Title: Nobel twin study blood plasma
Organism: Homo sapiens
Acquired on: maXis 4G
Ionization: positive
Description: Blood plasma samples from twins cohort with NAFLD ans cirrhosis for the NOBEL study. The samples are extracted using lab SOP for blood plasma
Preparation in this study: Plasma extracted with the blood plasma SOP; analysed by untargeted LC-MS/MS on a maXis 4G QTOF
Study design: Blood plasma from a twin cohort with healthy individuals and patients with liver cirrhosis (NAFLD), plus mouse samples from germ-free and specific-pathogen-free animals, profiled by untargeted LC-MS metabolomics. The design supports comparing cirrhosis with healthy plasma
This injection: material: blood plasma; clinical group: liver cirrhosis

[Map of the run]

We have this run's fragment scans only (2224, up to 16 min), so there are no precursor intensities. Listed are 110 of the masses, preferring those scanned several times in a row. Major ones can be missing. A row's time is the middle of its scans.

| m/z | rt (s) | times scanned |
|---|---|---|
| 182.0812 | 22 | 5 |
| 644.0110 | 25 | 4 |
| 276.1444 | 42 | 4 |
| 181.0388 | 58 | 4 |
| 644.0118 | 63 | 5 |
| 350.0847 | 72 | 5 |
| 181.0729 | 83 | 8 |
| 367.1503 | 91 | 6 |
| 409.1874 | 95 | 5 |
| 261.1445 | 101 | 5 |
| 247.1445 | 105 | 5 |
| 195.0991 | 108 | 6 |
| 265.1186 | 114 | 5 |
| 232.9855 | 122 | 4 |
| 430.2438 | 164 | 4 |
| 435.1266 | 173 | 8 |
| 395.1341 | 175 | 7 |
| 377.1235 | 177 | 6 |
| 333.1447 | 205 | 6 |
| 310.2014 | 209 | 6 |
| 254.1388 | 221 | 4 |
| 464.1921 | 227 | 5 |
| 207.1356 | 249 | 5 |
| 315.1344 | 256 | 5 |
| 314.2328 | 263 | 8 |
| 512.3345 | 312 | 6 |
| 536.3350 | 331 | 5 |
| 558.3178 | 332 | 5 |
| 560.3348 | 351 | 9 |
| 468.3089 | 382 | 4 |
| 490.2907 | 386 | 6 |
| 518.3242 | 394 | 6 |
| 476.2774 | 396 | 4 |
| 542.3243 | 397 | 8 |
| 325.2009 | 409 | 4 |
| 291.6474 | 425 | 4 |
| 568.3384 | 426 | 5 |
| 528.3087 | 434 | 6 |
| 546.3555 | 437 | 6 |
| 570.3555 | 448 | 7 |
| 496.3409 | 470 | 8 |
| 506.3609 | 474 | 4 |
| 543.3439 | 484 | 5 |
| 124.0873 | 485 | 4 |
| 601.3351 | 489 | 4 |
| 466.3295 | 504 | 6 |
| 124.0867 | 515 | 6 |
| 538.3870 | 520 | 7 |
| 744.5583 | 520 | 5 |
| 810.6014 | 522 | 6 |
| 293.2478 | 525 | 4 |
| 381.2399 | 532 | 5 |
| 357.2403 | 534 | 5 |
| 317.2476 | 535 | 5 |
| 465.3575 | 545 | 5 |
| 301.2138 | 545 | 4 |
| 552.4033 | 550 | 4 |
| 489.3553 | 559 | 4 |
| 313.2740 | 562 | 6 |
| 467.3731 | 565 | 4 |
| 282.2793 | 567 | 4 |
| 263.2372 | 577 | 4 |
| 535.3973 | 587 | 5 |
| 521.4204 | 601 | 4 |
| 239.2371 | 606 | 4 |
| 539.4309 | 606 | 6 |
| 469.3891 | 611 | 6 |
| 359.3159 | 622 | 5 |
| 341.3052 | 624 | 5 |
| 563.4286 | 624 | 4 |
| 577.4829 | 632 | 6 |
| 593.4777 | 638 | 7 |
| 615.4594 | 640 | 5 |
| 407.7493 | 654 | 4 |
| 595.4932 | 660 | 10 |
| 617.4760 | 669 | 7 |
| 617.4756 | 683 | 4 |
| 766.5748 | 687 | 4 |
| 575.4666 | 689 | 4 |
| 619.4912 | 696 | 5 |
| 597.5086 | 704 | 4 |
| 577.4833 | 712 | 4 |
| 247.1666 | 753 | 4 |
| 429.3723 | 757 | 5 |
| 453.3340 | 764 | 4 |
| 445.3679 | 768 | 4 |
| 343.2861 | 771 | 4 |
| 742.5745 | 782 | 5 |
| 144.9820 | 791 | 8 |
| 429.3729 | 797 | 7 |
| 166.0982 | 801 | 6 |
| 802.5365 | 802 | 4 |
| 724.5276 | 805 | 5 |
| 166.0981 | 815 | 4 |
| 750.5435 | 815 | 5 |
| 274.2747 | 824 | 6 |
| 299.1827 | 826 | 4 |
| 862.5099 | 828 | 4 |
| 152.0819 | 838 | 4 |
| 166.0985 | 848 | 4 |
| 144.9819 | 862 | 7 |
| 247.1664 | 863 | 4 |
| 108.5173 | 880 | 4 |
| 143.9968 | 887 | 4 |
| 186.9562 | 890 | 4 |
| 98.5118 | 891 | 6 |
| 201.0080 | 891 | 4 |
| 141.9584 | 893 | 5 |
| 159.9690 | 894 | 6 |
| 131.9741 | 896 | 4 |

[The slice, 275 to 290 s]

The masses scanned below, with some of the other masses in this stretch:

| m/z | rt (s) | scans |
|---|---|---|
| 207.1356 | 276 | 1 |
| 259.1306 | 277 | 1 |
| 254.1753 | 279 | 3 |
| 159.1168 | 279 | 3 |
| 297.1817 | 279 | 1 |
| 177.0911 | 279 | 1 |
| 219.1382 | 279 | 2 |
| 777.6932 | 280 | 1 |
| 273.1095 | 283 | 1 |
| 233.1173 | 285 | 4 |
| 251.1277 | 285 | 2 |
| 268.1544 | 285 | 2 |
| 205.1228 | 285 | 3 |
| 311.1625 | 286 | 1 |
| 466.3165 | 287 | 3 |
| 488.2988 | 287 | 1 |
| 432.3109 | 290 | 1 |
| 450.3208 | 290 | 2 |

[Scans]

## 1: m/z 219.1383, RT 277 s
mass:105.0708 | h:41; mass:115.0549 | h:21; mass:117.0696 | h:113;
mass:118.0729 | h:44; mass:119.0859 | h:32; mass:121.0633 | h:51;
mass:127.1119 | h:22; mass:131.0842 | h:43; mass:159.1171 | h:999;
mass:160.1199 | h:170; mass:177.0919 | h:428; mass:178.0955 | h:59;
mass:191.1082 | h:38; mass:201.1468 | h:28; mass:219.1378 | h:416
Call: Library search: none. No confident formula. Precursor loses C3H6 to 177.0919, C2H4O2 to 159.1171. Small ions: 159.1171 C12H15+, 117.0696 C9H9+.

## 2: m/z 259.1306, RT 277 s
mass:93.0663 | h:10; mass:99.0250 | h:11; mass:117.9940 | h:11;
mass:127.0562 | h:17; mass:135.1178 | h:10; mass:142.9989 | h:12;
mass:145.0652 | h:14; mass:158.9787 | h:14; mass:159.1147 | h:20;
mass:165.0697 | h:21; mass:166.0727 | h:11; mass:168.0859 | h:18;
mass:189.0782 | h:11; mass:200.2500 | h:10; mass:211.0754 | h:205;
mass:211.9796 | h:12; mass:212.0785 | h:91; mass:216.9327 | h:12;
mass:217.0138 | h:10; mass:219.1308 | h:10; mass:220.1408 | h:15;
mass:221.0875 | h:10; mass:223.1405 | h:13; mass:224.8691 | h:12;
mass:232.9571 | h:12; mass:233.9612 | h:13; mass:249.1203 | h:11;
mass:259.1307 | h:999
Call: Best ion formula, uncertain: C14H20NaO3+. Another ion of the same compound would help confirm this.

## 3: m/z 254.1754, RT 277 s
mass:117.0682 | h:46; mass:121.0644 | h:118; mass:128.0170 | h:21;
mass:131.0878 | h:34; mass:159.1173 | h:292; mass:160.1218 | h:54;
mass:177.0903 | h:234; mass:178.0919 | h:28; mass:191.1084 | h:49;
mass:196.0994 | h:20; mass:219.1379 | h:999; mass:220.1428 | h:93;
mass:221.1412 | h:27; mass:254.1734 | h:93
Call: Best ion formula, uncertain: C14H24NO3+. A better scan would help confirm this.
Fragment ions: 121.0644 C8H9O+ | 159.1173 C12H15+ | 177.0903 C11H13O2+ | 219.1379 C14H19O2+ (H2O + NH3 lost) | 254.1734 C14H24NO3+ precursor

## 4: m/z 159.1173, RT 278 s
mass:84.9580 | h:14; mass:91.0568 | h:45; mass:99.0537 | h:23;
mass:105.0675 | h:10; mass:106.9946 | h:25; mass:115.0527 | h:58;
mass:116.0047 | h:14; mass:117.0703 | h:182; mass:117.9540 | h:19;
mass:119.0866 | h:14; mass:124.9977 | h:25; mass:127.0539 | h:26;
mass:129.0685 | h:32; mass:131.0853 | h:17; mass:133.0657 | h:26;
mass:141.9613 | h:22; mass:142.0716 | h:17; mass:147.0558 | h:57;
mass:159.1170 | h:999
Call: Best ion formula, uncertain: C12H15+. A better scan would help confirm this.

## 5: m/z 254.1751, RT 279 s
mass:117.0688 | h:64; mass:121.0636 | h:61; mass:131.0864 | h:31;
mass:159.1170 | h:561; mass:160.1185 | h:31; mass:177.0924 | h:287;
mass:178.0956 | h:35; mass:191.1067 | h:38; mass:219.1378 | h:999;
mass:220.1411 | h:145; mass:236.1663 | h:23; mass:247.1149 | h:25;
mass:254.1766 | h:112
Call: Best ion formula, uncertain: C14H24NO3+. A better scan would help confirm this.
Fragment ions: 117.0688 C9H9+ | 159.1170 C12H15+ | 219.1378 C14H19O2+ (H2O + NH3 lost) | 254.1766 C14H24NO3+ precursor

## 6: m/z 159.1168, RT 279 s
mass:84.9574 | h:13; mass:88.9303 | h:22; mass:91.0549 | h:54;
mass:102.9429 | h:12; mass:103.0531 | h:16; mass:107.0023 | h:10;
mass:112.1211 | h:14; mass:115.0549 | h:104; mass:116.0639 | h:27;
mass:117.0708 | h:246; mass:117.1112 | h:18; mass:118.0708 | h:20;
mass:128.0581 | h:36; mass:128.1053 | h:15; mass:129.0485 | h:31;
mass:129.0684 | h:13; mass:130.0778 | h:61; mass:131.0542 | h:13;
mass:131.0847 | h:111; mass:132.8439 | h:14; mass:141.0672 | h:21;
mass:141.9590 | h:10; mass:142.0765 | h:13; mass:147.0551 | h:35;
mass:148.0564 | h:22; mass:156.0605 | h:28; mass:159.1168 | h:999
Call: Best ion formula, uncertain: C12H15+.

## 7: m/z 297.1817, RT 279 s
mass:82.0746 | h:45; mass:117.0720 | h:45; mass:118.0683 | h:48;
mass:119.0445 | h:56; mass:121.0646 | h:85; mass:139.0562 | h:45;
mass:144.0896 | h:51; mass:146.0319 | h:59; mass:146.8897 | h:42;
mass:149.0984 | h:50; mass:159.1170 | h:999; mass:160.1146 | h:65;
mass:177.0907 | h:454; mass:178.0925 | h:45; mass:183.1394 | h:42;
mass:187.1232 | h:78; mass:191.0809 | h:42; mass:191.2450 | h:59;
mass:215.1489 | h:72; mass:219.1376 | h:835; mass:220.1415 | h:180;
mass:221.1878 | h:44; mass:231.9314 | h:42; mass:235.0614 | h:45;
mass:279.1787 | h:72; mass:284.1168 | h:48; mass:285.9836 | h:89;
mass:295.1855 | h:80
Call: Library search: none. Ranked ion formulas (unconfirmed): C15H25N2O4+, score 0.12. Small ions: 159.1170 C12H15+, 121.0646 C8H9O+.

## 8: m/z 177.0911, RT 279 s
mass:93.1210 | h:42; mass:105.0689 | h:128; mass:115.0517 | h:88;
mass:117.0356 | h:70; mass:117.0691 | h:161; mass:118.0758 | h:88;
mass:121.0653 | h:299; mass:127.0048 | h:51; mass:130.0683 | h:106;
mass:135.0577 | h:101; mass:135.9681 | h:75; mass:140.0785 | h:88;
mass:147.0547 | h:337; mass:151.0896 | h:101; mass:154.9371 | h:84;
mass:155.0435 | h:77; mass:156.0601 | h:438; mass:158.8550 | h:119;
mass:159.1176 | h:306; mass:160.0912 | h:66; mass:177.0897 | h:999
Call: Ion C11H13O2+, likely [M+H]+ of C11H12O2; structure open.

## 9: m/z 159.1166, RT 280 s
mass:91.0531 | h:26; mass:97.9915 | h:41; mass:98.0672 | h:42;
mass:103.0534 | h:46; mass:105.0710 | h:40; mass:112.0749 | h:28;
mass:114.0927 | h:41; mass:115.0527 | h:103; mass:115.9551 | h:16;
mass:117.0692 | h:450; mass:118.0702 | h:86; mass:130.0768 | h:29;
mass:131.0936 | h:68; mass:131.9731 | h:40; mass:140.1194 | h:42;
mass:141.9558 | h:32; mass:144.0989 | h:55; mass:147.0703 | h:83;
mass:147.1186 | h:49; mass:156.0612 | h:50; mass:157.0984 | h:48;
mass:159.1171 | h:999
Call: Best ion formula, uncertain: C12H15+.

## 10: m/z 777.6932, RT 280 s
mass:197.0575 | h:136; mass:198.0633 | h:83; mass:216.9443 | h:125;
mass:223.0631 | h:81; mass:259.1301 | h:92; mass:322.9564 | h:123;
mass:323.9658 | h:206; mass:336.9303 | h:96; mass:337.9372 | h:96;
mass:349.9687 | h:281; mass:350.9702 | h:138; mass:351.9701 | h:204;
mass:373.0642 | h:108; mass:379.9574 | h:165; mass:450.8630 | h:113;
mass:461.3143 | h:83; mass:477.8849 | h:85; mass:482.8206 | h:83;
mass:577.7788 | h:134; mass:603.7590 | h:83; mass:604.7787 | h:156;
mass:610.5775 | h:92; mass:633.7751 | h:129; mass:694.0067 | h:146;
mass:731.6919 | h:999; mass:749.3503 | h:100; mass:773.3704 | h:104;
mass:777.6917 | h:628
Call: Best ion formula, uncertain: C47H94NaO6+. A better scan would help confirm this. Much of the strong signal is not assigned to this ion.

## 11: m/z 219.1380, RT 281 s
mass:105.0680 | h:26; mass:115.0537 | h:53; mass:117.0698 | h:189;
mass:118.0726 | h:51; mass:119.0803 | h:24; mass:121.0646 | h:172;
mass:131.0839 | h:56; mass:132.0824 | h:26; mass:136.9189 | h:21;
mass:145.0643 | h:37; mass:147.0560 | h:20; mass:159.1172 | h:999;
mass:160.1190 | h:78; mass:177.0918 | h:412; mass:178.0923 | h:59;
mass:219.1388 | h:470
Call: Best ion formula, uncertain: C14H19O2+. The call may need more than this one scan.
Fragment ions: 115.0537 C9H7+ | 117.0698 C9H9+ | 121.0646 C8H9O+ (C6H10O lost) | 159.1172 C12H15+ (C2H4O2 lost) | 177.0918 C11H13O2+ (C3H6 lost) | 219.1388 C14H19O2+ precursor

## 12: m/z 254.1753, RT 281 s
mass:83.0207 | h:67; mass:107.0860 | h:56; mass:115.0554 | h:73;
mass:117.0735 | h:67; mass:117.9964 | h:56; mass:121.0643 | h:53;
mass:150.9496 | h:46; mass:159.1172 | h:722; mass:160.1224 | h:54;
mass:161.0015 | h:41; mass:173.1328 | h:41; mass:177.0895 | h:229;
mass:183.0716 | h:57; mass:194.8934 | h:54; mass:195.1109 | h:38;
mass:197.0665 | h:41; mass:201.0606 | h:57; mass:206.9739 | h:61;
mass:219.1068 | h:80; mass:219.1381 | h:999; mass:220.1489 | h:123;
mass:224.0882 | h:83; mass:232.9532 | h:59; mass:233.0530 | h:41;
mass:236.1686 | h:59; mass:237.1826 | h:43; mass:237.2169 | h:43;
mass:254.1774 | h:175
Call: Best ion formula, uncertain: C14H24NO3+. A better scan would help confirm this.
Fragment ions: 107.0860 C8H11+ | 121.0643 C8H9O+ | 159.1172 C12H15+ | 173.1328 C13H17+ | 219.1381 C14H19O2+ (H2O + NH3 lost) | 254.1774 C14H24NO3+ precursor

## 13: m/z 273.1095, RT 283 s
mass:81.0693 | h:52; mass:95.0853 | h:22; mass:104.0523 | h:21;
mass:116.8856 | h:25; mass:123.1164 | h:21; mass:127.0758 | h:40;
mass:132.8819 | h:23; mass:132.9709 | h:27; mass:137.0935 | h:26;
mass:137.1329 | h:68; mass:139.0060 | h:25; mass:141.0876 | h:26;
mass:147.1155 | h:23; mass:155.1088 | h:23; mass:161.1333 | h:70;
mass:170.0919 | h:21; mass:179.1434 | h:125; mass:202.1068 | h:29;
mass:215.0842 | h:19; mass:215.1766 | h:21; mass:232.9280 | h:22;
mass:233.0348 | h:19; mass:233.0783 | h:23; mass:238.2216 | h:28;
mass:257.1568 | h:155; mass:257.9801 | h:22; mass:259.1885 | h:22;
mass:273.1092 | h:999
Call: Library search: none. No confident formula. Small ions: 170.0919 C7H12N3O2+, 137.1329 C10H17+, 127.0758 C7H11O2+, 123.1164 C9H15+, 95.0853 C7H11+, 81.0693 C6H9+.

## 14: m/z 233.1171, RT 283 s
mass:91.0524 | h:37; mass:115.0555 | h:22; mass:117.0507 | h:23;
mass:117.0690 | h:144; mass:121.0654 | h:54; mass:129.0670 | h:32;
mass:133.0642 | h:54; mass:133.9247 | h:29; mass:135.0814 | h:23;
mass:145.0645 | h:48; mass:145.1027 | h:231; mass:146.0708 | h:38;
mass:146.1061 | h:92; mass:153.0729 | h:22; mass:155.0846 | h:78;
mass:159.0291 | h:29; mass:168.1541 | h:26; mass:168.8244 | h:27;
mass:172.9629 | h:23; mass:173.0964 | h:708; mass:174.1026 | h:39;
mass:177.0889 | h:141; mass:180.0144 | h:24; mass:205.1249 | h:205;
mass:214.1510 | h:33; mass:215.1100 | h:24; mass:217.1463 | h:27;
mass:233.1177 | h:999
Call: Ion C14H17O3+, likely [M+H]+ of C14H16O3; structure open. A better scan would help confirm this.
Fragment ions: 117.0690 C9H9+ | 121.0654 C8H9O+ | 133.0642 C9H9O+ | 145.0645 C10H9O+ (C4H8O2 lost) | 155.0846 C12H11+ (C2H6O3 lost) | 173.0964 C12H13O+ (C2H4O2 lost) | 233.1177 C14H17O3+ precursor

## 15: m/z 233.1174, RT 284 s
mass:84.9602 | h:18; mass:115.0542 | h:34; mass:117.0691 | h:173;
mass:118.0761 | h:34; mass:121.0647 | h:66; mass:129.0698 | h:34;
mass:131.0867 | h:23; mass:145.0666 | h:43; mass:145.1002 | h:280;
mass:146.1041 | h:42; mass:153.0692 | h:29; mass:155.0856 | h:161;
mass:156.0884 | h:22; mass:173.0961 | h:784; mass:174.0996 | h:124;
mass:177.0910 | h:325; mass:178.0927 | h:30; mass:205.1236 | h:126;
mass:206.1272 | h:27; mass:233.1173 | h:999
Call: Ion C14H17O3+, likely [M+H]+ of C14H16O3; structure open.
Fragment ions: 115.0542 C9H7+ | 117.0691 C9H9+ | 121.0647 C8H9O+ | 129.0698 C10H9+ | 145.1002 C11H13+ (C3H4O3 lost) | 155.0856 C12H11+ (C2H6O3 lost) | 173.0961 C12H13O+ (C2H4O2 lost) | 177.0910 C11H13O2+ (C3H4O lost) | 233.1173 C14H17O3+ precursor

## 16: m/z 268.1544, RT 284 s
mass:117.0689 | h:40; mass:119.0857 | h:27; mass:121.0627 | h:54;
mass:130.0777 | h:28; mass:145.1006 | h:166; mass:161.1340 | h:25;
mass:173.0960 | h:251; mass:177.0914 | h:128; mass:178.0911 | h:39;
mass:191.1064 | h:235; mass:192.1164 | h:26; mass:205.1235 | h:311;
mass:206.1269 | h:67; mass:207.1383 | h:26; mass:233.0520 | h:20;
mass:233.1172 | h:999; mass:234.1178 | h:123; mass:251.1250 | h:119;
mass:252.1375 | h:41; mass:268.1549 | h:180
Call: Ion C14H22NO4+, likely [M+NH4]+ of C14H18O4; structure open.
Fragment ions: 117.0689 C9H9+ | 145.1006 C11H13+ | 173.0960 C12H13O+ | 177.0914 C11H13O2+ (C3H9NO2 lost) | 191.1064 C12H15O2+ (C2H7NO2 lost) | 233.1172 C14H17O3+ (H2O + NH3 lost) | 268.1549 C14H22NO4+ precursor
Chance of each structure for C14H18O4 [M+NH4]+: COC(=O)C(C)c1ccc(CC(C)C(=O)O)cc1 (in silico) (0.17) | other (0.83)

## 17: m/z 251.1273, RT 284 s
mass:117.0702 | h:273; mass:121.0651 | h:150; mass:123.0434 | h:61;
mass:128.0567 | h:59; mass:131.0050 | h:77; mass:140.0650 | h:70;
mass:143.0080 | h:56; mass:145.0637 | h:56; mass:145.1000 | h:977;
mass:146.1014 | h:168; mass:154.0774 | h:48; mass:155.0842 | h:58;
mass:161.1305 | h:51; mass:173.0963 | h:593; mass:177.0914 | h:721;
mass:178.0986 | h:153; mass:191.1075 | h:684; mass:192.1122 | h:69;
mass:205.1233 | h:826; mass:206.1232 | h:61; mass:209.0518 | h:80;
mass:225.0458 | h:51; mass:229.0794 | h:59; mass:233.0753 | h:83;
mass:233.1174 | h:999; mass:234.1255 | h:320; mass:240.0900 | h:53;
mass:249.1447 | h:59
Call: Appears at about the same time as scan 16, and together they fit one molecule, C14H18O4, as [M+NH4]+ there and [M+H]+ here. That would make the ion C14H19O4+.
Fragment ions: 117.0702 C9H9+ | 121.0651 C8H9O+ | 123.0434 C7H7O2+ | 145.0637 C10H9O+ | 173.0963 C12H13O+ (C2H6O3 lost) | 177.0914 C11H13O2+ (C3H6O2 lost) | 178.0986 C11H14O2+• | 233.1174 C14H17O3+ (H2O lost) | 234.1255 C14H18O3+•

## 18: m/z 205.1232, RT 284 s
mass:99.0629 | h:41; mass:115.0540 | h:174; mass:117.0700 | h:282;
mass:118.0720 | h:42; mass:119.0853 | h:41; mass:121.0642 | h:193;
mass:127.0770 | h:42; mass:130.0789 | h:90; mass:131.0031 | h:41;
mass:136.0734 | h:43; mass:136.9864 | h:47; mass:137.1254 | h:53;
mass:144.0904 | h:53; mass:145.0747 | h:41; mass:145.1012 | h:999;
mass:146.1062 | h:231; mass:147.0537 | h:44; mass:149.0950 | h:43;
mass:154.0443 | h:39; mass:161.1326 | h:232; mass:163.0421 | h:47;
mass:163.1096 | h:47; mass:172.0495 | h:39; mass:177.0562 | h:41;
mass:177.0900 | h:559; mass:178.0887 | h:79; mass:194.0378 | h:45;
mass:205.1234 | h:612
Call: Best ion formula, uncertain: C13H17O2+. A better scan would help confirm this.
Fragment ions: 115.0540 C9H7+ (C4H10O2 lost) | 117.0700 C9H9+ (C4H8O2 lost) | 119.0853 C9H11+ (C4H6O2 lost) | 121.0642 C8H9O+ (C5H8O lost) | 145.1012 C11H13+ (C2H4O2 lost) | 149.0950 C10H13O+ (C3H4O lost) | 161.1326 C12H17+ (CO2 lost) | 177.0900 C11H13O2+ (C2H4 lost) | 205.1234 C13H17O2+ precursor

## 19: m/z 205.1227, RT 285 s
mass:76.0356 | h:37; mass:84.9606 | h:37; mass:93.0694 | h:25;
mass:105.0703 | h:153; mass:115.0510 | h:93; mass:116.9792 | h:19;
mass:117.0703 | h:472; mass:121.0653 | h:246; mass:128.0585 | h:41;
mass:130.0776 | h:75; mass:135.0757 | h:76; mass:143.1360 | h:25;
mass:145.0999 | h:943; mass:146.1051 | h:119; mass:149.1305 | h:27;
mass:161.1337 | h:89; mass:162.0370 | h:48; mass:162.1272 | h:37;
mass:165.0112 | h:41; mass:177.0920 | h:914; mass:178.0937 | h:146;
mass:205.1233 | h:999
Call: Best ion formula, uncertain: C13H17O2+. A better scan would help confirm this.

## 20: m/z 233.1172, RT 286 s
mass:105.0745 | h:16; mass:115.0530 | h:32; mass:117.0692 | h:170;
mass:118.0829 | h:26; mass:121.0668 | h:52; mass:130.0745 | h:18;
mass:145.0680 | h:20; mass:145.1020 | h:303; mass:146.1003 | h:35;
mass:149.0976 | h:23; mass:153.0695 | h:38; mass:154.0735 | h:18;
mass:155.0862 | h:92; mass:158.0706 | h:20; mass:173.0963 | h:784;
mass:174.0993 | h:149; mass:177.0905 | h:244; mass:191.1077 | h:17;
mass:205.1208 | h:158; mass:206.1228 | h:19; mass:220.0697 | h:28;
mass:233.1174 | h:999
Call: Comes out with scan 16, and the two masses fit one molecule, C14H18O4, as [M+NH4]+ there and [M+H-H2O]+ here. That would make the ion C14H17O3+.
Fragment ions: 117.0692 C9H9+ | 145.1020 C11H13+ (C3H4O3 lost) | 153.0695 C12H9+ | 155.0862 C12H11+ (C2H6O3 lost) | 173.0963 C12H13O+ (C2H4O2 lost) | 177.0905 C11H13O2+ (C3H4O lost) | 233.1174 C14H17O3+ precursor

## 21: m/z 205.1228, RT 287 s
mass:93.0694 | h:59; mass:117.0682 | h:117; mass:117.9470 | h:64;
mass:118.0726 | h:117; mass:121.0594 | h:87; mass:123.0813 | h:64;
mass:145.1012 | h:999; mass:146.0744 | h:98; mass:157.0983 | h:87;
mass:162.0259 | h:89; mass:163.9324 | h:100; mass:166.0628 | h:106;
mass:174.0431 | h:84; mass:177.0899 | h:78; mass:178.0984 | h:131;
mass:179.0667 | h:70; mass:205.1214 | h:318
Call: Best ion formula, uncertain: C13H17O2+. A better scan would help confirm this.
Fragment ions: 93.0694 C7H9+ | 145.1012 C11H13+ (C2H4O2 lost) | 177.0899 C11H13O2+ (C2H4 lost) | 178.0984 C11H14O2+• | 205.1214 C13H17O2+ precursor

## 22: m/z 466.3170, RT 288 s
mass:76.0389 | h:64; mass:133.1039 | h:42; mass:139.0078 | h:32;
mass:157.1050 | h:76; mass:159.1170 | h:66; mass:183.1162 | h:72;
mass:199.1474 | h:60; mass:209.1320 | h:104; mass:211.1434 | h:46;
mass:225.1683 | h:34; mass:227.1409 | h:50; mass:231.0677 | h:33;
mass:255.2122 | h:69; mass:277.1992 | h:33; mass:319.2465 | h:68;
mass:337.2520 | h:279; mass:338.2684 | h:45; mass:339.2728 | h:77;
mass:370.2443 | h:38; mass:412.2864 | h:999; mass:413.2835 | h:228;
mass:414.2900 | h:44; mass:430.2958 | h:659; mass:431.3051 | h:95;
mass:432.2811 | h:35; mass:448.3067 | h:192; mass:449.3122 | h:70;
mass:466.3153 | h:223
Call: Likely glycocholic acid, CC(CCC(=O)NCC(=O)O)C1CCC2C3C(O)CC4CC(O)CCC4(C)C3CC(O)C12C (C26H43NO6, [M+H]+).
Fragment ions: 76.0389 C2H6NO2+ | 159.1170 C12H15+ | 183.1162 C14H15+ | 199.1474 C15H19+ | 209.1320 C16H17+ | 319.2465 C17H35O5+ | 337.2520 C24H33O+ | 338.2684 C20H36NO3+ | 430.2958 C26H40NO4+ (2 H2O lost) | 448.3067 C26H42NO5+ (H2O lost) | 466.3153 C26H44NO6+ precursor
Chance of each structure for C26H43NO6 [M+H]+: glycocholic acid, CC(CCC(=O)NCC(=O)O)C1CCC2C3C(O)CC4CC(O)CCC4(C)C3CC(O)C12C (0.87) | other (0.13)

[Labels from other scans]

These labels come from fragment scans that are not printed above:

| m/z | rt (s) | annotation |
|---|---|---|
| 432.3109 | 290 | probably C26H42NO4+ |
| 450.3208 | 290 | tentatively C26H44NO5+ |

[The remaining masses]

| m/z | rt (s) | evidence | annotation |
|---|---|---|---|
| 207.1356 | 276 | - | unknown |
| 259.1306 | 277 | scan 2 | tentatively C14H20NaO3+ |
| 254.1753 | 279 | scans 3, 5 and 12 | tentatively C14H24NO3+ |
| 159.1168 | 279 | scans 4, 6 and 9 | tentatively C12H15+ |
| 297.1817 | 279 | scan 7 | unknown |
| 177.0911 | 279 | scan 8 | probably C11H12O2 [M+H]+ |
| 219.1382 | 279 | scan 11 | tentatively C14H19O2+ |
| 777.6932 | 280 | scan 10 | tentatively C47H94NaO6+ (the spectrum may be mixed) |
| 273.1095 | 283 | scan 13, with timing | probably [M+Na]+ of the molecule that gives 268.1544 (C14H18O4) |
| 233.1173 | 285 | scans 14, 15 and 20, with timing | probably [M+H-H2O]+ of the molecule that gives 268.1544 (C14H18O4) |
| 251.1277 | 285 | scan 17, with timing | probably [M+H]+ of the molecule that gives 268.1544 (C14H18O4) |
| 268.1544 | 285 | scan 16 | probably C14H18O4 [M+NH4]+ |
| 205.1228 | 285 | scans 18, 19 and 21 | tentatively C13H17O2+ |
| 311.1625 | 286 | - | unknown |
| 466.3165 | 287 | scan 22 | likely glycocholic acid, C26H43NO6 [M+H]+ |
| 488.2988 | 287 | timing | probably [M+Na]+ of the molecule that gives 466.3165 (likely glycocholic acid) |

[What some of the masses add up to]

- At 285 s, 4 masses probably come from one molecule, C14H18O4: 268.1544 [M+NH4]+, 251.1277 [M+H]+, 273.1095 [M+Na]+ and 233.1173 [M+H-H2O]+.
- At 287 s, 2 masses probably come from one molecule, likely glycocholic acid (C26H43NO6): 466.3165 [M+H]+ and 488.2988 [M+Na]+.